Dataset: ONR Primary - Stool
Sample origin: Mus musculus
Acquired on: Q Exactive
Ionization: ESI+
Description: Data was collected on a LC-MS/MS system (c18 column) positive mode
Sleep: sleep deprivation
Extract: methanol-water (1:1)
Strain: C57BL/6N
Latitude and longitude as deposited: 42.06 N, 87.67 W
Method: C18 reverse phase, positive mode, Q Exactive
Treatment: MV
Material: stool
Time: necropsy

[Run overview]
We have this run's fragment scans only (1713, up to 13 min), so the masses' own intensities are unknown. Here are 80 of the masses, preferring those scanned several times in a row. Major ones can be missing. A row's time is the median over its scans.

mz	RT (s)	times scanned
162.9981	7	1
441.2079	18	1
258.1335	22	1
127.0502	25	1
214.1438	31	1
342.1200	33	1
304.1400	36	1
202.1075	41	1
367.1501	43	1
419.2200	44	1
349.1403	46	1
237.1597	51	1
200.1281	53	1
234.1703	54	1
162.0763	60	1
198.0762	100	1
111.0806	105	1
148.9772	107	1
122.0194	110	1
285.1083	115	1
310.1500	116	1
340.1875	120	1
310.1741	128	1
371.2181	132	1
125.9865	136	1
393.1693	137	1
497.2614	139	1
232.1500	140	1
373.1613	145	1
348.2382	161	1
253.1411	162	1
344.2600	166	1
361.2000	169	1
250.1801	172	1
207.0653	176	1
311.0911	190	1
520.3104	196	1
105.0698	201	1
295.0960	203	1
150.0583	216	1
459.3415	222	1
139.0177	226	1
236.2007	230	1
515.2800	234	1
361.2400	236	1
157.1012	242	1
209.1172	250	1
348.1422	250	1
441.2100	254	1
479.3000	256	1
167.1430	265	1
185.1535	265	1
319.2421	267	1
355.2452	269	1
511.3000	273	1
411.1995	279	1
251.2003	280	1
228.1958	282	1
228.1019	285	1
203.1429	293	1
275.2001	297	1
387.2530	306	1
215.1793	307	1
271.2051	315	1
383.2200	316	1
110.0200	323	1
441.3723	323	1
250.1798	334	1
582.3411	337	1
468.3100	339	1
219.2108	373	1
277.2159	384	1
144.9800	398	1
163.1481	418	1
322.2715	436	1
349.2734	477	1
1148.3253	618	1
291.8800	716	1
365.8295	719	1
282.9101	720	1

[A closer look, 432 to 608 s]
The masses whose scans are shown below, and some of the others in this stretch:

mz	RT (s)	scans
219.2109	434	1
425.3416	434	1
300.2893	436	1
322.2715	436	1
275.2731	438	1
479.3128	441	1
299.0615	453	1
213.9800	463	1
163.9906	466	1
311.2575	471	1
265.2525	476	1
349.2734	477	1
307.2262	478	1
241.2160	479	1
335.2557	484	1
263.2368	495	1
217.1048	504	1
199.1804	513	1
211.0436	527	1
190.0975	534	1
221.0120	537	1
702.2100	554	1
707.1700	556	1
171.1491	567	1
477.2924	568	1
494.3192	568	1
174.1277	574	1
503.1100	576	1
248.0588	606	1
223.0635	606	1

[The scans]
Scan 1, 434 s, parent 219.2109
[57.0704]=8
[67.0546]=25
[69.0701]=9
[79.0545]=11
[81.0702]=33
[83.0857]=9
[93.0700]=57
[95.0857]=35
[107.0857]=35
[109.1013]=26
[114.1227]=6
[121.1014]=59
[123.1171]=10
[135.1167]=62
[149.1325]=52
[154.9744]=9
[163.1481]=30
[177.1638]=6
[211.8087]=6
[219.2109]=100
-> Composition C16H27+; not identified further.
Peak assignments:
  57.0704 C4H9+
  67.0546 C5H7+
  69.0701 C5H9+
  79.0545 C6H7+
  81.0702 C6H9+
  83.0857 C6H11+
  93.0700 C7H9+
  95.0857 C7H11+
  107.0857 C8H11+
  109.1013 C8H13+
  121.1014 C9H13+
  123.1171 C9H15+
  135.1167 C10H15+
  149.1325 C11H17+
  163.1481 C12H19+
  177.1638 C13H21+
  219.2109 precursor

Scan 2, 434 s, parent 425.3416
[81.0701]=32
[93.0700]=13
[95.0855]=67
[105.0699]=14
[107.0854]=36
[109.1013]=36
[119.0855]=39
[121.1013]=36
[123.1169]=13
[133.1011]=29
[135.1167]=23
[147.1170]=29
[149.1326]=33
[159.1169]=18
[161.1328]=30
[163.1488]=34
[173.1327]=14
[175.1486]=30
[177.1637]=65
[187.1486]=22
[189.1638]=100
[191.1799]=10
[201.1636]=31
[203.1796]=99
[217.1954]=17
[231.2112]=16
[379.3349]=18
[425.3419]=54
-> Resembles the [M+H-H2O]+ spectrum of Oleanolic acid (CC1(C)CCC2(C(=O)O)CCC3(C)C(=CCC4C5(C)CCC(O)C(C)(C)C5CCC43C)C2C1, m/z 439.3571); the precursor differs by -CH2. That gives C29H45O2+. The scaffold is a hypothesis.
Peak assignments:
  81.0701 C6H9+
  93.0700 C7H9+
  95.0855 C7H11+
  105.0699 C8H9+
  107.0854 C8H11+
  109.1013 C8H13+
  119.0855 C9H11+
  121.1013 C9H13+
  123.1169 C9H15+
  133.1011 C10H13+
  135.1167 C10H15+
  147.1170 C11H15+
  149.1326 C11H17+
  159.1169 C12H15+
  161.1328 C12H17+
  163.1488 C12H19+
  173.1327 C13H17+
  175.1486 C13H19+
  177.1637 C13H21+
  187.1486 C14H19+
  189.1638 C14H21+
  191.1799 C14H23+
  201.1636 C15H21+
  203.1796 C15H23+
  217.1954 C16H25+
  231.2112 C17H27+
  379.3349 C28H43+
  425.3419 precursor

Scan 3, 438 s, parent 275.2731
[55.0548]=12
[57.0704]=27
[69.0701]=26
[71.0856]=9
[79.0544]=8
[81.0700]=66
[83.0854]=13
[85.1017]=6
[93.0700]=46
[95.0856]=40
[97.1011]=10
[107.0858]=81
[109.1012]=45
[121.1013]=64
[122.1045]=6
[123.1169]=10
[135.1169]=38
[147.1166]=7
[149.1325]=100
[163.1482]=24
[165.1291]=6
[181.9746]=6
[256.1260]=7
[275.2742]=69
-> Composition C20H35+; not identified further.
Peak assignments:
  55.0548 C4H7+
  57.0704 C4H9+
  69.0701 C5H9+
  71.0856 C5H11+
  79.0544 C6H7+
  81.0700 C6H9+
  83.0854 C6H11+
  85.1017 C6H13+
  93.0700 C7H9+
  95.0856 C7H11+
  97.1011 C7H13+
  107.0858 C8H11+
  109.1012 C8H13+
  121.1013 C9H13+
  123.1169 C9H15+
  135.1169 C10H15+
  147.1166 C11H15+
  149.1325 C11H17+
  163.1482 C12H19+
  275.2742 precursor

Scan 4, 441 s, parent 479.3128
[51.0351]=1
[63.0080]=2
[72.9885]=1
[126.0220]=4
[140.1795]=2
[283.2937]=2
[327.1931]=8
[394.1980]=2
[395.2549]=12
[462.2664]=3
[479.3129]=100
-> Composition C29H44NaO4+; not identified further. Another ion of the same compound would help confirm this.
Peak assignments:
  63.0080 CH3O3+
  327.1931 C19H28NaO3+
  395.2549 C24H36NaO3+
  479.3129 precursor

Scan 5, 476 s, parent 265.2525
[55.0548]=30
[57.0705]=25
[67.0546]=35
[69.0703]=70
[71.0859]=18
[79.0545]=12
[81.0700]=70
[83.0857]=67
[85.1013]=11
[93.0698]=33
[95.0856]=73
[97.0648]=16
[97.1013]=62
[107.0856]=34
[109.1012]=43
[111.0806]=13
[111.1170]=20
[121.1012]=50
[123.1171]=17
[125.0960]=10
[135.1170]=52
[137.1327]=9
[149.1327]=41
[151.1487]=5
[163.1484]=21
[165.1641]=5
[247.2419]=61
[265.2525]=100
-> Composition C18H33O+; not identified further. Likely class: Fatty Acyls.
Peak assignments:
  55.0548 C4H7+
  57.0705 C4H9+
  67.0546 C5H7+
  69.0703 C5H9+
  71.0859 C5H11+
  79.0545 C6H7+
  81.0700 C6H9+
  83.0857 C6H11+
  85.1013 C6H13+
  93.0698 C7H9+
  95.0856 C7H11+
  97.0648 C6H9O+
  97.1013 C7H13+
  107.0856 C8H11+
  109.1012 C8H13+
  111.0806 C7H11O+
  111.1170 C8H15+
  121.1012 C9H13+
  123.1171 C9H15+
  125.0960 C8H13O+
  135.1170 C10H15+
  137.1327 C10H17+
  149.1327 C11H17+
  151.1487 C11H19+
  163.1484 C12H19+
  165.1641 C12H21+
  247.2419 C18H31+
  265.2525 precursor

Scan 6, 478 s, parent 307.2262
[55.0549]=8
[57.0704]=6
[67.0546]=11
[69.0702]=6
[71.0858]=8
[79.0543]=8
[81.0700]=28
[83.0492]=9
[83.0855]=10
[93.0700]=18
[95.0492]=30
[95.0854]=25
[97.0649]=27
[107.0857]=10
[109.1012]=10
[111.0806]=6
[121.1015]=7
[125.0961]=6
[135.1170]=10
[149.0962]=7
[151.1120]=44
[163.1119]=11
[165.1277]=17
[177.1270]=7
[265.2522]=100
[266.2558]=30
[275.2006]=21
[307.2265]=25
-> Ion formula probably C19H31O3+.
Peak assignments:
  55.0549 C4H7+
  57.0704 C4H9+
  67.0546 C5H7+
  69.0702 C5H9+
  71.0858 C5H11+
  79.0543 C6H7+
  81.0700 C6H9+
  83.0492 C5H7O+
  83.0855 C6H11+
  93.0700 C7H9+
  95.0492 C6H7O+
  95.0854 C7H11+
  97.0649 C6H9O+
  107.0857 C8H11+
  109.1012 C8H13+
  111.0806 C7H11O+
  121.1015 C9H13+
  125.0961 C8H13O+
  135.1170 C10H15+
  149.0962 C10H13O+
  151.1120 C10H15O+
  163.1119 C11H15O+
  165.1277 C11H17O+
  177.1270 C12H17O+
  275.2006 C18H27O2+
  307.2265 precursor

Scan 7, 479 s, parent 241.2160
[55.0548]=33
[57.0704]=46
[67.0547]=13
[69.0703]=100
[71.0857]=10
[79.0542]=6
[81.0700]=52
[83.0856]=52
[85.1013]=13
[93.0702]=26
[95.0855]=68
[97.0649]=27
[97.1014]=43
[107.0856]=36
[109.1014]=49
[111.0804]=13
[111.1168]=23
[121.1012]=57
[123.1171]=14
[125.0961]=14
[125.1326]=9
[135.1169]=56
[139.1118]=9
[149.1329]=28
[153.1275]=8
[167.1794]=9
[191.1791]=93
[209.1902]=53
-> C15H29O2+; most likely C15H28O2 as [M+H]+. No structure assigned. Likely class: Fatty Acyls.
Peak assignments:
  55.0548 C4H7+
  57.0704 C4H9+
  67.0547 C5H7+
  69.0703 C5H9+
  71.0857 C5H11+
  79.0542 C6H7+
  81.0700 C6H9+
  83.0856 C6H11+
  85.1013 C6H13+
  93.0702 C7H9+
  95.0855 C7H11+
  97.0649 C6H9O+
  97.1014 C7H13+
  107.0856 C8H11+
  109.1014 C8H13+
  111.0804 C7H11O+
  111.1168 C8H15+
  121.1012 C9H13+
  123.1171 C9H15+
  125.0961 C8H13O+
  125.1326 C9H17+
  139.1118 C9H15O+
  153.1275 C10H17O+
  167.1794 C12H23+
  191.1791 C14H23+
  209.1902 C14H25O+

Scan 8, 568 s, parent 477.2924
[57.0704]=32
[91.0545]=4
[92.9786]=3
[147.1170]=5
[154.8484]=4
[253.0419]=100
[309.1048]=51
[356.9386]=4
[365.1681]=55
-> Ion formula probably C28H43FO3P+.
Chance of each structure for C28H42FO3P [M+H]+:
  CC(C)(C)c1ccc(OP(=O)(F)Oc2ccc(C(C)(C)C)cc2C(C)(C)C)c(C(C)(C)C)c1 0.49
  not listed 0.51
Peak assignments:
  57.0704 C4H9+
  147.1170 C11H15+
  309.1048 C16H19FO3P+
  365.1681 C20H27FO3P+

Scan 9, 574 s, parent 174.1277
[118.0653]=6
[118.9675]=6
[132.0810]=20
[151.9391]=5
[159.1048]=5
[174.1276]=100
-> C12H16N+; most likely C12H15N as [M+H]+. No structure assigned.
Chance of each structure for C12H15N [M+H]+:
  2,2,4-Trimethyl-1,2-dihydroquinoline, CC1=CC(C)(C)Nc2ccccc21 0.41
  not listed 0.59
Peak assignments:
  118.0653 C8H8N+
  132.0810 C9H10N+
  159.1048 C11H13N+•
  174.1276 precursor

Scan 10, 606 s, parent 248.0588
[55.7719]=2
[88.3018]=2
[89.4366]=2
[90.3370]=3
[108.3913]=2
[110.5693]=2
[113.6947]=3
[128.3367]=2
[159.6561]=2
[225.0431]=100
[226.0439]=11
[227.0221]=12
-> Reads as siloxane background ion.

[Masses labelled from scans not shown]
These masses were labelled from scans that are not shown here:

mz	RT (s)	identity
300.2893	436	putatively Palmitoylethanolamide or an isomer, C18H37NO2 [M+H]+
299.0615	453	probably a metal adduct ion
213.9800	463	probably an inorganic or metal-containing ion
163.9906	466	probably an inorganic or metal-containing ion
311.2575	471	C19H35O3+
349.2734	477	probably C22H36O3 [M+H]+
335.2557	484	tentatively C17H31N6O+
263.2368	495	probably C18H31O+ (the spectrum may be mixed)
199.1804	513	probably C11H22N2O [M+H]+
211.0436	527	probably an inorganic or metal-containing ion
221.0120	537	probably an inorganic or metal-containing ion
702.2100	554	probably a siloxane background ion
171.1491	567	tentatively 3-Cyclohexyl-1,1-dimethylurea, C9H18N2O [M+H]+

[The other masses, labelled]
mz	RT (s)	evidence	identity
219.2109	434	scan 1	C16H27+
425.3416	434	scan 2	C29H45O2+
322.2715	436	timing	probably [M+Na]+ of the molecule that gives 300.2893 (putatively Palmitoylethanolamide or an isomer)
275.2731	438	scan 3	C20H35+
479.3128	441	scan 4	probably C29H44NaO4+
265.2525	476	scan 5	C18H33O+
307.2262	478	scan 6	tentatively C19H31O3+
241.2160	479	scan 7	probably C15H28O2 [M+H]+
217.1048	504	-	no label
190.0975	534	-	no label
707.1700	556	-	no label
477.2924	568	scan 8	tentatively C28H43FO3P+
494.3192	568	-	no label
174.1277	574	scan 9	probably C12H15N [M+H]+
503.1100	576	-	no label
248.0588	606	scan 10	probably a siloxane background ion
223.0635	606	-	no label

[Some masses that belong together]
- At 436 s, 2 masses probably come from one molecule, putatively Palmitoylethanolamide or an isomer (C18H37NO2): 300.2893 [M+H]+ and 322.2715 [M+Na]+.